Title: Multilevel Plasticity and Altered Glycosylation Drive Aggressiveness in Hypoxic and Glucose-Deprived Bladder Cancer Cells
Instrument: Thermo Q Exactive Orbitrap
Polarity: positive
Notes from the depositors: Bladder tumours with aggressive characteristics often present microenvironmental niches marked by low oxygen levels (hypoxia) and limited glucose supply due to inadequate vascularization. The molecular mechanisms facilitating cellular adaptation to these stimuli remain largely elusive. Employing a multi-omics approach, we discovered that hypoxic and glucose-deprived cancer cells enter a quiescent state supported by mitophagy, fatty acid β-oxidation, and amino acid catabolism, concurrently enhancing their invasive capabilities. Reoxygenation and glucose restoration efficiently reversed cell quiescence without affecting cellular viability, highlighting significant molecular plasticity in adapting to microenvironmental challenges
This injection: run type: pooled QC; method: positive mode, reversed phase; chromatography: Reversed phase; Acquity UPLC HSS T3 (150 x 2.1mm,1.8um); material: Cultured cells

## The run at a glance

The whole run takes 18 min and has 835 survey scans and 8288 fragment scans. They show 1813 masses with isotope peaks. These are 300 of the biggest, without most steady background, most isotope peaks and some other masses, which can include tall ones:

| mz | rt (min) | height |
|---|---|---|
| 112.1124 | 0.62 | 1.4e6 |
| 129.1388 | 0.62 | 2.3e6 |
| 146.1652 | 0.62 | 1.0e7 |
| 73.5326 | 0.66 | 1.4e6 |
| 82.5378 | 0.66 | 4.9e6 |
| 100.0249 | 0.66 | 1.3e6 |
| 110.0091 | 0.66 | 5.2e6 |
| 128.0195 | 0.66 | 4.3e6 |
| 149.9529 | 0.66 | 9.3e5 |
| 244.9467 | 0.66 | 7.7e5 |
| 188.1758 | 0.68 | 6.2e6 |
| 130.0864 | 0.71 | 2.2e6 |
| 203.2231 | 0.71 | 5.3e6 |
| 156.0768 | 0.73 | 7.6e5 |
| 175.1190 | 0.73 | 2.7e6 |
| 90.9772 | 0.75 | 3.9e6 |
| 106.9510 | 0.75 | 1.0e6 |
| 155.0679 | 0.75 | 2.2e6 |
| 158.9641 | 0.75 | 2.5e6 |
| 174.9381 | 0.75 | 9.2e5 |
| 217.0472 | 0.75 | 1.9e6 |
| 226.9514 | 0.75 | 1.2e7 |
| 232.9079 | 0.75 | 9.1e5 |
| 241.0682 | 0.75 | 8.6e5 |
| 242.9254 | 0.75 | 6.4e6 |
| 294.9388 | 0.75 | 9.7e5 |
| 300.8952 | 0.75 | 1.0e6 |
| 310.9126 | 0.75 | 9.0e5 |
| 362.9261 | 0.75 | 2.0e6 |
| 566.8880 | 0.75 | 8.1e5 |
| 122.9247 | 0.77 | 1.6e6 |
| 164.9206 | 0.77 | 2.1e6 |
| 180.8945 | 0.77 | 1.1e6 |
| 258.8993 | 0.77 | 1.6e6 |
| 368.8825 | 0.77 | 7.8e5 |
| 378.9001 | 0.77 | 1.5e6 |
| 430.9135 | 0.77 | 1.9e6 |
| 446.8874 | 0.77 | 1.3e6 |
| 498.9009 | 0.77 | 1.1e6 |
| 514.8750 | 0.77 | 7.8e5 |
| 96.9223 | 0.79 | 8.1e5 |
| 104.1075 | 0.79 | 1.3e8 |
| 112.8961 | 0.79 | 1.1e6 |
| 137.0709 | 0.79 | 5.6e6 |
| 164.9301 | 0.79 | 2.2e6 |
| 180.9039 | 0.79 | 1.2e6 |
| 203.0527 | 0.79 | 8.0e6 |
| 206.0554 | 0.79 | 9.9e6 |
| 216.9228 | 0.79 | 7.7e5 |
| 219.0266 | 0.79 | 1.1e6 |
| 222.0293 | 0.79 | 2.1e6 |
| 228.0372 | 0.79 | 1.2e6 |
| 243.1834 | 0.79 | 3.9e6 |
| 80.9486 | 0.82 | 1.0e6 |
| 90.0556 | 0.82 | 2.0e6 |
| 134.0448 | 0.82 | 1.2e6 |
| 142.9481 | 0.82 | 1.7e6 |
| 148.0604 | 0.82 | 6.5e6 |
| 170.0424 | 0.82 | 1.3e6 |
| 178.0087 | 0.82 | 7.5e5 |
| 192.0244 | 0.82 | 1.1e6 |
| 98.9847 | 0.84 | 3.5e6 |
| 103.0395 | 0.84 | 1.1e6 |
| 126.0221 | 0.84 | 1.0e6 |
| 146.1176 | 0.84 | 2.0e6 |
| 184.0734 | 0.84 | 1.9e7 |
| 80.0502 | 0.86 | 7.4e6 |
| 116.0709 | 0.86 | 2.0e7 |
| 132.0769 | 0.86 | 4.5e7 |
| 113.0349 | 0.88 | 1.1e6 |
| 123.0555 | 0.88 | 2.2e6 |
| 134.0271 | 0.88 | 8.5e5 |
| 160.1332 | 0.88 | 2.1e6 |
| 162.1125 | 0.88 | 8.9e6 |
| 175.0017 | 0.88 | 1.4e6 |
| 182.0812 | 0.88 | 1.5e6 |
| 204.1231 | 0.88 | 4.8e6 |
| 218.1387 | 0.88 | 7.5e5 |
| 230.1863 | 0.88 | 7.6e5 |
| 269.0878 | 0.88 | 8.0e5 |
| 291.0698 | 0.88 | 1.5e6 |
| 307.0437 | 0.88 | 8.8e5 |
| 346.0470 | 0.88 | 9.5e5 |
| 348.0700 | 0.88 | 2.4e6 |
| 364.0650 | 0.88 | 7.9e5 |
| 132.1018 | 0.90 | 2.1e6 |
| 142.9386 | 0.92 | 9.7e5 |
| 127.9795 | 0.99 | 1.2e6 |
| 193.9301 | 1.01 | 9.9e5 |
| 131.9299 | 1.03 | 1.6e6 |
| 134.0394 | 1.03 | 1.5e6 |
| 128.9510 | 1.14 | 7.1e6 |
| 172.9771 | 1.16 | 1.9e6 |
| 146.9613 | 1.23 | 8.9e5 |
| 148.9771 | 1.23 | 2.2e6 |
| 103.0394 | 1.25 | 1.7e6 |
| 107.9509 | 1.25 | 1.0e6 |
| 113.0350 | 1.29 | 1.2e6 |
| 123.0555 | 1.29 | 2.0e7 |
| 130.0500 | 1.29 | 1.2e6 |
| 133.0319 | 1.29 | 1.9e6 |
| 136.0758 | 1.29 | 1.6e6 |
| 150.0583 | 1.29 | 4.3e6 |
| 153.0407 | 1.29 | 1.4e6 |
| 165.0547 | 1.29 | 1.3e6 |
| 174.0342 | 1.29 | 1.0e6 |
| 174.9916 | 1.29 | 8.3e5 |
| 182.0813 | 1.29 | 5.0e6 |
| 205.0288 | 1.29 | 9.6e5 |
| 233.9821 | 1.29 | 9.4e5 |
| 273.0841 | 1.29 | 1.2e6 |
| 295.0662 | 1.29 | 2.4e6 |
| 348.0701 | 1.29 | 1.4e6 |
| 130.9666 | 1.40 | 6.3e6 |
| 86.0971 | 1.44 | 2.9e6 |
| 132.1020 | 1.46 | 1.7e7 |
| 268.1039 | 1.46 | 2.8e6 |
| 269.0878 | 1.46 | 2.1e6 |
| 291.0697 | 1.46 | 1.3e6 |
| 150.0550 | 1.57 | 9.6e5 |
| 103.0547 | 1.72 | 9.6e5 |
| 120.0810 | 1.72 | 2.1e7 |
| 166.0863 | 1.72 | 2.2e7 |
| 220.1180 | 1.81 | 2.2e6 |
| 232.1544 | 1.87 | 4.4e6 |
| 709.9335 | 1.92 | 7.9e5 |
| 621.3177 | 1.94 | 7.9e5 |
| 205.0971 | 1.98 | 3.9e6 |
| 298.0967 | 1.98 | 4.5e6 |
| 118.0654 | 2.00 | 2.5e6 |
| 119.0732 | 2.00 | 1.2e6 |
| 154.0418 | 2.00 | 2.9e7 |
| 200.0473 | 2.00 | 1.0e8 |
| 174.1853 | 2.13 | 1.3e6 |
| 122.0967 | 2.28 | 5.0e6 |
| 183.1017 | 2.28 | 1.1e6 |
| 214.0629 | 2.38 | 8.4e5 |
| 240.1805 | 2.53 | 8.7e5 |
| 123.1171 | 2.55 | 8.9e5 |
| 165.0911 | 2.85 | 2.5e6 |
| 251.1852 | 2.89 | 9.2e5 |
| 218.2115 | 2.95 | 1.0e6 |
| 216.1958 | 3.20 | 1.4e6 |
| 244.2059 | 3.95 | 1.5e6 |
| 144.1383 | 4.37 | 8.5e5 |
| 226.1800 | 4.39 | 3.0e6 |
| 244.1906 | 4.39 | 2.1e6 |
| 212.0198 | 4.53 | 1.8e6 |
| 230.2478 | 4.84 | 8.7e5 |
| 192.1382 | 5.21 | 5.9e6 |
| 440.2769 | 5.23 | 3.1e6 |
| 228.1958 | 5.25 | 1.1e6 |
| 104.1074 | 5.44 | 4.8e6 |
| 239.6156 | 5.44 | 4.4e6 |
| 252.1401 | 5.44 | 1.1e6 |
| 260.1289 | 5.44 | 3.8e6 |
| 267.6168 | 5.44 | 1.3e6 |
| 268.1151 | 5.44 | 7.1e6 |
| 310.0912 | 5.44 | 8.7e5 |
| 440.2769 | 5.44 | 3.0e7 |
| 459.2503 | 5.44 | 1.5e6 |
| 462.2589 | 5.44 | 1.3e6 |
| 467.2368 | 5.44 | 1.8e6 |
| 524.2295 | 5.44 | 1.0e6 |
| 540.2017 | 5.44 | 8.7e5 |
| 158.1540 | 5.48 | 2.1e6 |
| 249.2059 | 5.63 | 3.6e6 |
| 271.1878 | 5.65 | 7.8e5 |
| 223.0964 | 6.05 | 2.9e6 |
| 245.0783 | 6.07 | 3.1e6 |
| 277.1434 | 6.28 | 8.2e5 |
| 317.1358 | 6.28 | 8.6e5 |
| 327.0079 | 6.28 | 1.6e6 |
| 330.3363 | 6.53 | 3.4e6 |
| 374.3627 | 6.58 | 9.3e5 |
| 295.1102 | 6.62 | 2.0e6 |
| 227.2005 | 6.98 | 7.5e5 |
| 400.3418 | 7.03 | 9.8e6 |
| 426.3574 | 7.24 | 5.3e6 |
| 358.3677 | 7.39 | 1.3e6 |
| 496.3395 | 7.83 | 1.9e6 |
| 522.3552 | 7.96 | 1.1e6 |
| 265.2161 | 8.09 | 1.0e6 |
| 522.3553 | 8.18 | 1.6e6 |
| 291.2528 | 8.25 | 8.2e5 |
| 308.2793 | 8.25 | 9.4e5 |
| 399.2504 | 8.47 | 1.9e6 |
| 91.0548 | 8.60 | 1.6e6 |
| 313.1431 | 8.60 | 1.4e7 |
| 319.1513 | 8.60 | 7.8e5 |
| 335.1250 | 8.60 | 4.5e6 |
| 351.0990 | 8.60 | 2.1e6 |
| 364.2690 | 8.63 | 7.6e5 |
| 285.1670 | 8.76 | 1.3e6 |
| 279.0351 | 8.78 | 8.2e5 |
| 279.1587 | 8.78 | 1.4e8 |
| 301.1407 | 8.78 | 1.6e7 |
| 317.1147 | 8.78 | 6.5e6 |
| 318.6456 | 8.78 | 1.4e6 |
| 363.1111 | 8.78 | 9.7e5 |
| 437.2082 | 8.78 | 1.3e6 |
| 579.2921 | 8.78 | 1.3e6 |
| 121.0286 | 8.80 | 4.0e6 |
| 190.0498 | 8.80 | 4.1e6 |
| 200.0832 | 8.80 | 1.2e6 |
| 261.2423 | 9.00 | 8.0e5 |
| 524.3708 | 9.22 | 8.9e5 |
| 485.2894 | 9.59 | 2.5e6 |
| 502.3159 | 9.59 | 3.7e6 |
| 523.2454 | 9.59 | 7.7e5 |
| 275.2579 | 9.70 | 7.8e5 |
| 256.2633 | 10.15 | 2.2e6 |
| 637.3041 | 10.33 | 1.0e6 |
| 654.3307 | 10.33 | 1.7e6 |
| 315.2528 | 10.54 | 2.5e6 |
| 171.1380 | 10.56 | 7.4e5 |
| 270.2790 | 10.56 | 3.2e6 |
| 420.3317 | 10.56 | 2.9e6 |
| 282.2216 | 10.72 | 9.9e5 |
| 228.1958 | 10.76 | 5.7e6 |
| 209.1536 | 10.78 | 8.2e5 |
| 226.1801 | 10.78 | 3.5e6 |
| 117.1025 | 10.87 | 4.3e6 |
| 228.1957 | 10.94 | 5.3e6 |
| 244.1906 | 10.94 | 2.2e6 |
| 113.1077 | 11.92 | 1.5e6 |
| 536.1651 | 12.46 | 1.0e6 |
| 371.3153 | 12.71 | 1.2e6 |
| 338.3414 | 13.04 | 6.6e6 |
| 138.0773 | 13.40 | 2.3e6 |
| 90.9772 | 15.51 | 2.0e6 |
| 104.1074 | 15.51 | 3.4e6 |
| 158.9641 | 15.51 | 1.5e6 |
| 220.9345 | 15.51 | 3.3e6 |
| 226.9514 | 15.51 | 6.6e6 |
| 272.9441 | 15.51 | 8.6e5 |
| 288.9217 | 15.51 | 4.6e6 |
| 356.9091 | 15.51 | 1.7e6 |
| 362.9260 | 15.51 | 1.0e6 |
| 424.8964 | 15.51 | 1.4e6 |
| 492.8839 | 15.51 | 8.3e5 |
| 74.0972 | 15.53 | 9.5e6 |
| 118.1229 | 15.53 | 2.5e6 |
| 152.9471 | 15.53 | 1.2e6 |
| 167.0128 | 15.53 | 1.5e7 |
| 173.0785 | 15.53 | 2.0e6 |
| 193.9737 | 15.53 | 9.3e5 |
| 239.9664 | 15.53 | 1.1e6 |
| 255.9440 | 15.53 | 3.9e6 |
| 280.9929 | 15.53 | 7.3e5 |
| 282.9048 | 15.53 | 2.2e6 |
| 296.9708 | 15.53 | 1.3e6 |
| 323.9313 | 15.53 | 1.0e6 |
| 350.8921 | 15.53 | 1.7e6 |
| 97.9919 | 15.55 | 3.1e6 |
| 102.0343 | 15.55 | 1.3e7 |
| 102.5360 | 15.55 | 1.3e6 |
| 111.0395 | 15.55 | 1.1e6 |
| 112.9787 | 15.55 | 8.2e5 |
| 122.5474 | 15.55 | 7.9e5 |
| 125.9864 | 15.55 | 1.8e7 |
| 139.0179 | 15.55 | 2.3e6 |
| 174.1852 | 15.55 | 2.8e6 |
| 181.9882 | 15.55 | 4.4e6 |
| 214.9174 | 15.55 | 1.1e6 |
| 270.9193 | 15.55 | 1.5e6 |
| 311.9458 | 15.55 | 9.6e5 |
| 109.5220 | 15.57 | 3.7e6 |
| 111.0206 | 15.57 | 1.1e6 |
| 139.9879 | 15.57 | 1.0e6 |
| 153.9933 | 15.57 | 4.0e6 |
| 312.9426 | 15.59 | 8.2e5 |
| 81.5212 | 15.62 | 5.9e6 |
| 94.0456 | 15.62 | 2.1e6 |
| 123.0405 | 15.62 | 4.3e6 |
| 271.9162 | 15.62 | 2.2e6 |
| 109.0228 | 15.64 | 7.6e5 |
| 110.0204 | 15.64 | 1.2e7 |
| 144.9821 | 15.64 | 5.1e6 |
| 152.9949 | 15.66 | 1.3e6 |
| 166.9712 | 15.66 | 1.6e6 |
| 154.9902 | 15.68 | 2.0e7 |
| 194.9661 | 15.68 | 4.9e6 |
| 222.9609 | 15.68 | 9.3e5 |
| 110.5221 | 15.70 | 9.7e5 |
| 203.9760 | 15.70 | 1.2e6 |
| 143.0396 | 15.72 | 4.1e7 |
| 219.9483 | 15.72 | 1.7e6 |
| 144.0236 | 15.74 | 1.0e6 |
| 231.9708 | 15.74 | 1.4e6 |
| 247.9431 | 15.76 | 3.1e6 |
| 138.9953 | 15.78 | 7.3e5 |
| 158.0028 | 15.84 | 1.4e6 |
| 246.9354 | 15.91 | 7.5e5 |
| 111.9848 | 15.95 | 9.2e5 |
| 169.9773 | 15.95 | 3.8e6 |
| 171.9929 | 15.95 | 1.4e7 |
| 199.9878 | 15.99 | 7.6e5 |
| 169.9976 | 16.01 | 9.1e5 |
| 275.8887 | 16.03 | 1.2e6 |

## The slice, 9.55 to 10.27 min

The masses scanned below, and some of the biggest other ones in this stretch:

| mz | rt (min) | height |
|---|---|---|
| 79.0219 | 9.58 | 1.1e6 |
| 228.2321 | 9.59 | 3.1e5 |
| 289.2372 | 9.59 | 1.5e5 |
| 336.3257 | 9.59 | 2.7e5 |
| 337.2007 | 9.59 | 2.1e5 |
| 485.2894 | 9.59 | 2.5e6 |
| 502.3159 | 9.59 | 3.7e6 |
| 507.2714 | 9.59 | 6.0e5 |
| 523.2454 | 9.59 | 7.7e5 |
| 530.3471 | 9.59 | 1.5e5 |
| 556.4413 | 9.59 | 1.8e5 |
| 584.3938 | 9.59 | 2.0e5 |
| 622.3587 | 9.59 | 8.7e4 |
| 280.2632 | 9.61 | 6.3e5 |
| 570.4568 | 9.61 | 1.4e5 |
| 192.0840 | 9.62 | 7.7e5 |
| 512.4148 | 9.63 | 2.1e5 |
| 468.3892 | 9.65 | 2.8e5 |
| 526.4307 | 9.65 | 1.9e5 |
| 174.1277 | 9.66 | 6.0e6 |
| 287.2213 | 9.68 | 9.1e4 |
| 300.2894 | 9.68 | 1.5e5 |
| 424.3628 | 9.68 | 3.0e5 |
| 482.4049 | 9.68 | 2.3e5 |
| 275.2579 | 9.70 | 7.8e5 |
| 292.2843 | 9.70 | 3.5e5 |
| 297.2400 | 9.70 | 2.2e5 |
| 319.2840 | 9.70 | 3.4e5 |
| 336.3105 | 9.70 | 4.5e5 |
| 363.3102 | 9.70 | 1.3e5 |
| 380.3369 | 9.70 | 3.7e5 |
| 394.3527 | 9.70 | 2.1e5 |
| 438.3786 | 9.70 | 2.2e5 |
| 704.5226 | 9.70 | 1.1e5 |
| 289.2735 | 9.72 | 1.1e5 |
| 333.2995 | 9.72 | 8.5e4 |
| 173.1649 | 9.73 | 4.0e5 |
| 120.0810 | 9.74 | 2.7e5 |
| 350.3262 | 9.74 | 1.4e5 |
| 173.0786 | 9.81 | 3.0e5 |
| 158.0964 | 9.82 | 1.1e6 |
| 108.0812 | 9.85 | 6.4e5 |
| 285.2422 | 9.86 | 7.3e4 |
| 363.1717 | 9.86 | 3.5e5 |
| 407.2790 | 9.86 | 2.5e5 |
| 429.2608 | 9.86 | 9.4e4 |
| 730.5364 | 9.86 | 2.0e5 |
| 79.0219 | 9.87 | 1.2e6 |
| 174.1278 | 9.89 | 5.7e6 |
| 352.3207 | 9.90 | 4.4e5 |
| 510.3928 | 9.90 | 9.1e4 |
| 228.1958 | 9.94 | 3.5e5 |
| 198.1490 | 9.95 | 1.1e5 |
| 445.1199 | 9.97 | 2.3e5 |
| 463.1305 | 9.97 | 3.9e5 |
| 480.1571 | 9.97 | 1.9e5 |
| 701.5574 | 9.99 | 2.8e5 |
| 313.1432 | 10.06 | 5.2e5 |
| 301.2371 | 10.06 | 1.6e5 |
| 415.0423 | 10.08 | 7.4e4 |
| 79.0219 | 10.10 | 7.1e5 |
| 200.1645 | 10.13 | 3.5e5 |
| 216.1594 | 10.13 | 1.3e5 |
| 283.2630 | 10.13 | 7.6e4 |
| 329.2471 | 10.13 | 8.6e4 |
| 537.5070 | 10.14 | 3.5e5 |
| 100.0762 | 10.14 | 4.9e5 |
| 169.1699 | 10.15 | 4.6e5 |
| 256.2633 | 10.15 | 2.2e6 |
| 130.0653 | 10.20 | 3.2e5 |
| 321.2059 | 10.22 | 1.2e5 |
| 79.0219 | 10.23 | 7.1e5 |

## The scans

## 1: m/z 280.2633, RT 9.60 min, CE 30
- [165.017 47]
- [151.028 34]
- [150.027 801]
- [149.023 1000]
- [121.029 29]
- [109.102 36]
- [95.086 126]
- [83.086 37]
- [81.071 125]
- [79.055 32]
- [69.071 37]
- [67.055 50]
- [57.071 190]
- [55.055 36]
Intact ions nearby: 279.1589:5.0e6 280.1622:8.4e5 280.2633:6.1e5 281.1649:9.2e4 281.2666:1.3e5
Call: Best ion formula, uncertain: C18H34NO+. Some main peaks are unassigned, so the spectrum may be mixed. The spectrum may be mixed.

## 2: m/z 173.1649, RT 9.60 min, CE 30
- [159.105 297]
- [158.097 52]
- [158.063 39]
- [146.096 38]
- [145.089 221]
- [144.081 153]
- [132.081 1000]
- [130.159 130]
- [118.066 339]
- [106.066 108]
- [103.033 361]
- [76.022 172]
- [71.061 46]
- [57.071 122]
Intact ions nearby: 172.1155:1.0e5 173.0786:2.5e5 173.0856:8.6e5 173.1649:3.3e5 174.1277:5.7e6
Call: Low-mass fragments fit 130.159 C8H20N+, 57.071 C4H9+. The spectrum may be mixed.

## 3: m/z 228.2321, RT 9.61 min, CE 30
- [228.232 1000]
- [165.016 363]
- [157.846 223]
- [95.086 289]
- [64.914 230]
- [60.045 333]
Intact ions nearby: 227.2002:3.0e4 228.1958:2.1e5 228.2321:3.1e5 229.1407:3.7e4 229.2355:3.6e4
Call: Best ion formula, uncertain: C14H30NO+.

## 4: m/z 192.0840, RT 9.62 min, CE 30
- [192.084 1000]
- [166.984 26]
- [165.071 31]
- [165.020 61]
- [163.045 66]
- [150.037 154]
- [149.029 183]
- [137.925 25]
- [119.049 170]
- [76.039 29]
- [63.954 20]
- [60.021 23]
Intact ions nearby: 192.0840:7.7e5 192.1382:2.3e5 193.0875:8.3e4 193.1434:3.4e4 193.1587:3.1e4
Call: Composition C11H14NS+; not identified further. A better scan would help confirm this.
Fragment ions: 149.029 C8H7NS+•; 150.037 C8H8NS+; 163.045 C9H9NS+•; 192.084 C11H14NS+ precursor

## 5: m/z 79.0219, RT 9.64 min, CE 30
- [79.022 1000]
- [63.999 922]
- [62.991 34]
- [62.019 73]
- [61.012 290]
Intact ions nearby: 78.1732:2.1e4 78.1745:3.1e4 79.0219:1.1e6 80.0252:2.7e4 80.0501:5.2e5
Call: Best ion formula, uncertain: C2H7OS+.
Fragment ions: 61.012 C2H5S+; 79.022 C2H7OS+ precursor
Chance of each structure for C2H6OS [M+H]+: Dimethyl sulfoxide, C[S+](C)[O-] (0.41); 2-Mercaptoethanol, OCCS (0.04); other (0.55)

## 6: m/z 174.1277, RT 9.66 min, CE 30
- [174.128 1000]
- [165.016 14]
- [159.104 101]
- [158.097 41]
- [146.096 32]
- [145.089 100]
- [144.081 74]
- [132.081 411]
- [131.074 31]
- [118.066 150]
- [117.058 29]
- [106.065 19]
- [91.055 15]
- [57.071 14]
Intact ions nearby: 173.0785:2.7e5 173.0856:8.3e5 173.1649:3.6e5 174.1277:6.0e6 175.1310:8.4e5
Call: Likely 2,2,4-Trimethyl-1,2-dihydroquinoline, CC1=CC(C)(C)Nc2ccccc21 (C12H15N, [M+H]+). Likely class: Quinolines and derivatives.
Fragment ions: 106.065 C7H8N+; 118.066 C8H8N+; 132.081 C9H10N+; 144.081 C10H10N+; 145.089 C10H11N+•; 146.096 C10H12N+; 158.097 C11H12N+; 159.104 C11H13N+•; 174.128 C12H16N+ precursor
Chance of each structure for C12H15N [M+H]+: 2,2,4-Trimethyl-1,2-dihydroquinoline, CC1=CC(C)(C)Nc2ccccc21 (0.88); other (0.12)

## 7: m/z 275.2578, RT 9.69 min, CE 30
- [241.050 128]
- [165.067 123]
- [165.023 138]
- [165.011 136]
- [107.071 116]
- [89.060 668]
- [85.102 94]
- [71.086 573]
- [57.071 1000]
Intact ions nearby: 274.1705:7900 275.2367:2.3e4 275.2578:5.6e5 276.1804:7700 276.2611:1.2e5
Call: [M+H]+ of C16H34O3; probably 2-(2-dodecoxyethoxy)ethanol, CCCCCCCCCCCCOCCOCCO or a near isomer. Likely class: Organooxygen compounds.
Fragment ions: 57.071 C4H9+; 71.086 C5H11+; 85.102 C6H13+; 107.071 C4H11O3+

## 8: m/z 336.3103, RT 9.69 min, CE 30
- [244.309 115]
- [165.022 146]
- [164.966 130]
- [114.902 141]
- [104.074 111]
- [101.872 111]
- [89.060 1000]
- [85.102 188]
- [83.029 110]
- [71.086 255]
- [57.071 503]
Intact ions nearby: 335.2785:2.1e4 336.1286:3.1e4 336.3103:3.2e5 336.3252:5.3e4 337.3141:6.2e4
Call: [M+NH4]+ of C18H38O4; probably Triethylene Glycol Monododecyl Ether, CCCCCCCCCCCCOCCOCCOCCO or a near isomer. Likely class: Organooxygen compounds.
Fragment ions: 57.071 C4H9+; 71.086 C5H11+; 85.102 C6H13+

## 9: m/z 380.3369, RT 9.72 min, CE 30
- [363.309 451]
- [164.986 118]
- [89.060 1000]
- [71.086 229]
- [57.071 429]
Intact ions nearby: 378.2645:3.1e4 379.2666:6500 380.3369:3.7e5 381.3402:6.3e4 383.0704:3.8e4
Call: [M+NH4]+ of C20H42O5; a weak lead is 3,6,9,12-Tetraoxatetracosan-1-ol, CCCCCCCCCCCCOCCOCCOCCOCCO or something close to it. Likely class: Organooxygen compounds.
Fragment ions: 57.071 C4H9+; 71.086 C5H11+

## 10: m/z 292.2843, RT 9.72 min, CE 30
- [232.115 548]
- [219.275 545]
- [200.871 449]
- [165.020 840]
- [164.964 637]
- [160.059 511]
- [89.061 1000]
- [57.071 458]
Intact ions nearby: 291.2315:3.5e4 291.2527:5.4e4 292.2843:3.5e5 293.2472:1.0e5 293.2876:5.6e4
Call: Appears at about the same time as scan 7, and together they fit one molecule, C16H34O3, as [M+H]+ there and [M+NH4]+ here. So this ion is probably C16H38NO3+.

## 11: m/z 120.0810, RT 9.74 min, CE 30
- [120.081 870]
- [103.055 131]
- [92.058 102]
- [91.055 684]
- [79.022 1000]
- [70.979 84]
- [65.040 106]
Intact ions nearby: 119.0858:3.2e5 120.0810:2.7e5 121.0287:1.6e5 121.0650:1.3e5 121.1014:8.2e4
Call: Composition C8H10N+; not identified further. A better scan would help confirm this.

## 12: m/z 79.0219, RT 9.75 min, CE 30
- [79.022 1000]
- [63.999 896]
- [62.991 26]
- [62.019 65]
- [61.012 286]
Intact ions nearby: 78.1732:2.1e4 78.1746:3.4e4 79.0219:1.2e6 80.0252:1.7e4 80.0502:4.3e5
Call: Best ion formula, uncertain: C2H7OS+.
Fragment ions: 61.012 C2H5S+; 79.022 C2H7OS+ precursor
Chance of each structure for C2H6OS [M+H]+: Dimethyl sulfoxide, C[S+](C)[O-] (0.41); 2-Mercaptoethanol, OCCS (0.04); other (0.55)

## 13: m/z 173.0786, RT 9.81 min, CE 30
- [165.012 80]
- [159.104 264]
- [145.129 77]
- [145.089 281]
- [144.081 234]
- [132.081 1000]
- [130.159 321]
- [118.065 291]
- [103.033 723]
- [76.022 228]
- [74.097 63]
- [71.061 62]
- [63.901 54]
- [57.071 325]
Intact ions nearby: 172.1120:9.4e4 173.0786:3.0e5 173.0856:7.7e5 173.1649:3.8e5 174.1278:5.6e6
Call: Low-mass fragments fit 71.061 C3H7N2+, 57.071 C4H9+. The spectrum may be mixed.

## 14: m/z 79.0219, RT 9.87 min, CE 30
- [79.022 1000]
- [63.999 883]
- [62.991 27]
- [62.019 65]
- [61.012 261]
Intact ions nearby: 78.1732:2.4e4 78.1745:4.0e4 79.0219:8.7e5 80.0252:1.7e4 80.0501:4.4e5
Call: Best ion formula, uncertain: C2H7OS+.
Fragment ions: 61.012 C2H5S+; 79.022 C2H7OS+ precursor
Chance of each structure for C2H6OS [M+H]+: Dimethyl sulfoxide, C[S+](C)[O-] (0.41); 2-Mercaptoethanol, OCCS (0.04); other (0.55)

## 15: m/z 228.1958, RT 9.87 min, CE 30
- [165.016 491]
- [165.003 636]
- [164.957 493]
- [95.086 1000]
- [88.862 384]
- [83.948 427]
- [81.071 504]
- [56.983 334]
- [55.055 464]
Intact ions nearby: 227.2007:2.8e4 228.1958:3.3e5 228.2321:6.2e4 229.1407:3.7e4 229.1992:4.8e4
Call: Composition C13H26NO2+; not identified further. Some main peaks are unassigned, so the spectrum may be mixed.

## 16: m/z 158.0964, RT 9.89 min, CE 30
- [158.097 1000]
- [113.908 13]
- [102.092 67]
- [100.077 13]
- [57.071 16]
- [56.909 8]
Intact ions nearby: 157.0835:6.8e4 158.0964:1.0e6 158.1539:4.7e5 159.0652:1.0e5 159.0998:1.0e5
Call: Best ion formula, uncertain: C11H12N+. A better scan would help confirm this.

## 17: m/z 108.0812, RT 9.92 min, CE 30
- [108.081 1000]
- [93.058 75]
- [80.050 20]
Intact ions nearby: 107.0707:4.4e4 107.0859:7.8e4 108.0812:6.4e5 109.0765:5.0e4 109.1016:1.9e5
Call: Likely formula C7H9N ([M+H]+, ion C7H10N+).
Fragment ions: 80.050 C5H6N+; 93.058 C6H7N+•; 108.081 C7H10N+ precursor
Chance of each structure for C7H9N [M+H]+: 3-ethylpyridine, CCc1cccnc1 (0.37); N-Methylaniline, CNc1ccccc1 (0.06); 4-Methylaniline, Cc1ccc(N)cc1 (0.05); other (0.52)

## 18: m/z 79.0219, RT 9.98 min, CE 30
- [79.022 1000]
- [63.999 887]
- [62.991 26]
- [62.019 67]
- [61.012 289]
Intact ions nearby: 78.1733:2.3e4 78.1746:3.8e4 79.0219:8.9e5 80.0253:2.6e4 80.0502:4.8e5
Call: Best ion formula, uncertain: C2H7OS+.
Fragment ions: 61.012 C2H5S+; 79.022 C2H7OS+ precursor
Chance of each structure for C2H6OS [M+H]+: Dimethyl sulfoxide, C[S+](C)[O-] (0.41); 2-Mercaptoethanol, OCCS (0.04); other (0.55)

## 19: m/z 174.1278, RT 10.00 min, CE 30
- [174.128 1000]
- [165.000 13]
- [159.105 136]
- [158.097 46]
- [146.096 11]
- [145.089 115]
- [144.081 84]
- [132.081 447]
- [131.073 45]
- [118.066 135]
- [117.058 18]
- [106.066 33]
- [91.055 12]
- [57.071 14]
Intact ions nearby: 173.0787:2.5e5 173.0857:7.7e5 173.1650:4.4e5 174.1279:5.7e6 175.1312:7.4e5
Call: Likely 2,2,4-Trimethyl-1,2-dihydroquinoline, CC1=CC(C)(C)Nc2ccccc21 (C12H15N, [M+H]+). Likely class: Quinolines and derivatives.
Fragment ions: 106.066 C7H8N+; 118.066 C8H8N+; 131.073 C9H9N+•; 132.081 C9H10N+; 144.081 C10H10N+; 145.089 C10H11N+•; 158.097 C11H12N+; 159.105 C11H13N+•; 174.128 C12H16N+ precursor
Chance of each structure for C12H15N [M+H]+: 2,2,4-Trimethyl-1,2-dihydroquinoline, CC1=CC(C)(C)Nc2ccccc21 (0.88); other (0.12)

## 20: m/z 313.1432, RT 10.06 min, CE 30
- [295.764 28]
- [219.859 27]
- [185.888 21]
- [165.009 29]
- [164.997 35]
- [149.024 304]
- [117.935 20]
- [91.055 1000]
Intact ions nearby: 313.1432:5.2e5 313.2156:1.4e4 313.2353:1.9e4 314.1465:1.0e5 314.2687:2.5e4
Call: [M+H]+ of C19H20O4; a weak lead is Benzyl butyl phthalate, CCCCOC(=O)c1ccccc1C(=O)OCc1ccccc1 or something close to it. Likely class: Benzene and substituted derivatives.
Fragment ions: 91.055 C7H7+; 149.024 C8H5O3+

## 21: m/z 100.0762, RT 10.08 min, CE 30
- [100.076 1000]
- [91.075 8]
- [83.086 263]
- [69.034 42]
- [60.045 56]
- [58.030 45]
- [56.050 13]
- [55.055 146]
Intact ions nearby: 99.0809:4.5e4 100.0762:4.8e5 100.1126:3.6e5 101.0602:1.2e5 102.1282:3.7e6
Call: Best ion formula, uncertain: C5H10NO+.
Fragment ions: 55.055 C4H7+; 56.050 C3H6N+; 58.030 C2H4NO+; 60.045 C2H6NO+; 69.034 C4H5O+; 100.076 C5H10NO+ precursor
Chance of each structure for C5H9NO [M+H]+: alpha-Valerolactam, CCCC1NC1=O (0.10); other (0.90)

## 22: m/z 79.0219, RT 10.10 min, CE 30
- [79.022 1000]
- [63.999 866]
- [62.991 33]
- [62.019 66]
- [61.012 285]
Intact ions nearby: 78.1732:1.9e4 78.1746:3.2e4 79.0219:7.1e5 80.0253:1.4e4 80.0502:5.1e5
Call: Best ion formula, uncertain: C2H7OS+.
Fragment ions: 61.012 C2H5S+; 79.022 C2H7OS+ precursor
Chance of each structure for C2H6OS [M+H]+: Dimethyl sulfoxide, C[S+](C)[O-] (0.41); 2-Mercaptoethanol, OCCS (0.04); other (0.55)

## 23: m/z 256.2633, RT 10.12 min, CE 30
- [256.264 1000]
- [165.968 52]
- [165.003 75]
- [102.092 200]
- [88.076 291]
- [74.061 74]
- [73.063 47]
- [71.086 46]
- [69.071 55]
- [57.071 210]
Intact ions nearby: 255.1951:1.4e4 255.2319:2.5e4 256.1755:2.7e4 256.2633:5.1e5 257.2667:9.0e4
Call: [M+H]+ of C16H33NO; probably Palmitamide, CCCCCCCCCCCCCCCC(N)=O or a near isomer. Likely class: Fatty Acyls.
Fragment ions: 57.071 C4H9+; 69.071 C5H9+; 71.086 C5H11+; 74.061 C3H8NO+; 88.076 C4H10NO+; 102.092 C5H12NO+; 256.264 C16H34NO+ precursor

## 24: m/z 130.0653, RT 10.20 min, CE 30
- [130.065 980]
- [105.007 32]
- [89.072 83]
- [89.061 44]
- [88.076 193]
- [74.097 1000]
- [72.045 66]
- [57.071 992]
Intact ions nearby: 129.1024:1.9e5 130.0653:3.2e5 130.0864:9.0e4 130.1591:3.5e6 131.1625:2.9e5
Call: Unknown. The spectrum may be mixed.

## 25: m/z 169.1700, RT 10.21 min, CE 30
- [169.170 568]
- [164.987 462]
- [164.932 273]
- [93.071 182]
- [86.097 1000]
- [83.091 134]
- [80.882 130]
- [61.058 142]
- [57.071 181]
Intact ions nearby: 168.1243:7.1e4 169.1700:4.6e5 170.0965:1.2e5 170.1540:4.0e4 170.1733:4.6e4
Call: Composition C10H21N2+; not identified further. A better scan would help confirm this.

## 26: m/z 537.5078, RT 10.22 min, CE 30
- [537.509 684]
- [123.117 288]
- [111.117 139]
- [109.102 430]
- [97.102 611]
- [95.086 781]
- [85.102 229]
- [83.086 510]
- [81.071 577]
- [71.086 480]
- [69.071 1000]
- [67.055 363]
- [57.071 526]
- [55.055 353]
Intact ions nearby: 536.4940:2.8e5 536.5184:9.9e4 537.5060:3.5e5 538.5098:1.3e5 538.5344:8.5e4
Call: Low-mass fragments fit 123.117 C9H15+, 111.117 C8H15+, 109.102 C8H13+, 97.102 C7H13+, 95.086 C7H11+, 85.102 C6H13+, 83.086 C6H11+, 81.071 C6H9+, 71.086 C5H11+, 69.071 C5H9+, 67.055 C5H7+. Formula candidates: C35H69OS+ 0.16.

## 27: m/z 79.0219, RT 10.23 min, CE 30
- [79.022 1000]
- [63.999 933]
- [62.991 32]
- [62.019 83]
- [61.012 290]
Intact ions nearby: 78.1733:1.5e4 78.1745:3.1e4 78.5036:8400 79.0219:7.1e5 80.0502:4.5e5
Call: Best ion formula, uncertain: C2H7OS+.
Fragment ions: 61.012 C2H5S+; 79.022 C2H7OS+ precursor
Chance of each structure for C2H6OS [M+H]+: Dimethyl sulfoxide, C[S+](C)[O-] (0.41); 2-Mercaptoethanol, OCCS (0.04); other (0.55)

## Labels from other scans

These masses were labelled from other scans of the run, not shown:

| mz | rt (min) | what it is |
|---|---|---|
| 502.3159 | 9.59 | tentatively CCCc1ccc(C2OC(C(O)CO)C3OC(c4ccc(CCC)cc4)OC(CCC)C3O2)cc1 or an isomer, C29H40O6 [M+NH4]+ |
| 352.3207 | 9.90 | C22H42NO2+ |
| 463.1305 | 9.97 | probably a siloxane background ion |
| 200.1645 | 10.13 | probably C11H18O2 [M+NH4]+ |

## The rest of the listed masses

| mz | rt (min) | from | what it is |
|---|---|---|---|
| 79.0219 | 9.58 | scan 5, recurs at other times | tentatively C2H7OS+ (perhaps background, or a peak's tail) |
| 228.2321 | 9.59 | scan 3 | tentatively C14H30NO+ |
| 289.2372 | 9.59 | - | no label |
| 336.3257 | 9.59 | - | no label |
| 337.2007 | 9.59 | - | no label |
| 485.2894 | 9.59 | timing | probably [M+H]+ of the molecule that gives 502.3159 (C29H40O6) |
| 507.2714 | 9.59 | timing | probably [M+Na]+ of the molecule that gives 502.3159 (C29H40O6) |
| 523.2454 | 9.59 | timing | probably [M+K]+ of the molecule that gives 502.3159 (C29H40O6) |
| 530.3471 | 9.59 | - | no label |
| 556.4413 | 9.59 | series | probably a PEG-type polymer or detergent, in a series 44.026 Da apart in neutral mass |
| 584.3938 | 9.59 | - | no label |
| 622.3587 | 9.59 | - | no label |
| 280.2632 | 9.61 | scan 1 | tentatively C18H34NO+ (the spectrum may be mixed) |
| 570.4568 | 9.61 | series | probably a PEG-type polymer or detergent, in a series 44.026 Da apart in neutral mass |
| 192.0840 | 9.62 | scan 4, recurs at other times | probably C11H14NS+ (perhaps background, or a peak's tail) |
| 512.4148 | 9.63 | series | probably a PEG-type polymer or detergent, in a series 44.026 Da apart in neutral mass |
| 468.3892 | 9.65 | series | probably a PEG-type polymer or detergent, in a series 44.026 Da apart in neutral mass |
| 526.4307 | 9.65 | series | probably a PEG-type polymer or detergent, in a series 44.026 Da apart in neutral mass |
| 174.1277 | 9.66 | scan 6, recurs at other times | likely 2,2,4-Trimethyl-1,2-dihydroquinoline, C12H15N [M+H]+, usually a lab contaminant (perhaps background, or a peak's tail) |
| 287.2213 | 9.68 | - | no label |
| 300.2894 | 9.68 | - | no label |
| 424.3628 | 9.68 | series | probably a PEG-type polymer or detergent, in a series 44.026 Da apart in neutral mass |
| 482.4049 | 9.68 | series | probably a PEG-type polymer or detergent, in a series 44.026 Da apart in neutral mass |
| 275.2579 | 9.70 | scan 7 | likely 2-(2-dodecoxyethoxy)ethanol or an isomer, C16H34O3 [M+H]+, usually a lab contaminant |
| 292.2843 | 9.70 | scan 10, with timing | probably [M+NH4]+ of the molecule that gives 275.2579 (likely 2-(2-dodecoxyethoxy)ethanol or an isomer), usually a lab contaminant |
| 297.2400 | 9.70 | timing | probably [M+Na]+ of the molecule that gives 275.2579 (likely 2-(2-dodecoxyethoxy)ethanol or an isomer), usually a lab contaminant |
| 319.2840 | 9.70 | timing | probably [M+H]+ of the molecule that gives 336.3105 (likely Triethylene Glycol Monododecyl Ether or an isomer), usually a lab contaminant |
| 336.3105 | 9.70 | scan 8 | likely Triethylene Glycol Monododecyl Ether or an isomer, C18H38O4 [M+NH4]+, usually a lab contaminant |
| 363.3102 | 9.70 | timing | probably [M+H]+ of the molecule that gives 380.3369 (tentatively 3,6,9,12-Tetraoxatetracosan-1-ol or an isomer), usually a lab contaminant |
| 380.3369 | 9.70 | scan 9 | tentatively 3,6,9,12-Tetraoxatetracosan-1-ol or an isomer, C20H42O5 [M+NH4]+, usually a lab contaminant |
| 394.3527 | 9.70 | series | probably a PEG-type polymer or detergent, in a series 44.026 Da apart in neutral mass |
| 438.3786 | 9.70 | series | probably a PEG-type polymer or detergent, in a series 44.026 Da apart in neutral mass |
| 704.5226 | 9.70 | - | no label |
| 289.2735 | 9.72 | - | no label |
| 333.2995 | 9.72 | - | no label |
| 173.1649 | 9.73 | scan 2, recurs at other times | no label (perhaps background, or a peak's tail) |
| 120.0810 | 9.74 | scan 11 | probably C8H10N+ |
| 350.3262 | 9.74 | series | probably a PEG-type polymer or detergent, in a series 44.026 Da apart in neutral mass |
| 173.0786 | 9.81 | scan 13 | no label |
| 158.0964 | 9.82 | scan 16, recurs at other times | tentatively C11H12N+ (perhaps background, or a peak's tail) |
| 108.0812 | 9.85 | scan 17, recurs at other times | probably C7H9N [M+H]+ (perhaps background, or a peak's tail) |
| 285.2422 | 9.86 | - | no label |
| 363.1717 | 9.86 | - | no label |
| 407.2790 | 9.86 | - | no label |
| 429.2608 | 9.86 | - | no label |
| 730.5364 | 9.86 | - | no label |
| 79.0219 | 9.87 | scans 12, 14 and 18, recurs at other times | tentatively C2H7OS+ (perhaps background, or a peak's tail) |
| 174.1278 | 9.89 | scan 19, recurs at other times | likely 2,2,4-Trimethyl-1,2-dihydroquinoline, C12H15N [M+H]+, usually a lab contaminant (perhaps background, or a peak's tail) |
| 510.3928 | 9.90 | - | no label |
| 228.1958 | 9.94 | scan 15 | probably C13H26NO2+ (the spectrum may be mixed) |
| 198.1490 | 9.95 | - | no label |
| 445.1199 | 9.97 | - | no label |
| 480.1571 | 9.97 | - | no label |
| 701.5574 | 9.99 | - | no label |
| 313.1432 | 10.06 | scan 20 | tentatively Benzyl butyl phthalate or an isomer, C19H20O4 [M+H]+, usually a lab contaminant |
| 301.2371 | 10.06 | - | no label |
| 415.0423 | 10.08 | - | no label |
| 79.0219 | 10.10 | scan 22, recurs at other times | tentatively C2H7OS+ (perhaps background, or a peak's tail) |
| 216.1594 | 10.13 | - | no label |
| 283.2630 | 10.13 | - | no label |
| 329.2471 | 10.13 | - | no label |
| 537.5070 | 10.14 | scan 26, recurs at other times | no label (perhaps background, or a peak's tail) |
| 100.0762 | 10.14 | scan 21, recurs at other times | tentatively C5H10NO+ (perhaps background, or a peak's tail) |
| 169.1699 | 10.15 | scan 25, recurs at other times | probably C10H21N2+ (perhaps background, or a peak's tail) |
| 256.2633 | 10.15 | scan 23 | likely Palmitamide or an isomer, C16H33NO [M+H]+, usually a lab contaminant |
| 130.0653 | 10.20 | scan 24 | no label |
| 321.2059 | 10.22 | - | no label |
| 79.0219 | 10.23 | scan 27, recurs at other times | tentatively C2H7OS+ (perhaps background, or a peak's tail) |

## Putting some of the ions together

- At 9.59 min, 4 masses probably come from one molecule, tentatively CCCc1ccc(C2OC(C(O)CO)C3OC(c4ccc(CCC)cc4)OC(CCC)C3O2)cc1 or an isomer (C29H40O6): 502.3159 [M+NH4]+, 485.2894 [M+H]+, 507.2714 [M+Na]+ and 523.2454 [M+K]+.
- At 9.70 min, 3 masses probably come from one molecule, likely 2-(2-dodecoxyethoxy)ethanol or an isomer (C16H34O3), usually a lab contaminant: 275.2579 [M+H]+, 297.2400 [M+Na]+ and 292.2843 [M+NH4]+.
- At 9.70 min, 2 masses probably come from one molecule, likely Triethylene Glycol Monododecyl Ether or an isomer (C18H38O4), usually a lab contaminant: 336.3105 [M+NH4]+ and 319.2840 [M+H]+.
- At 9.70 min, 2 masses probably come from one molecule, tentatively 3,6,9,12-Tetraoxatetracosan-1-ol or an isomer (C20H42O5), usually a lab contaminant: 380.3369 [M+NH4]+ and 363.3102 [M+H]+.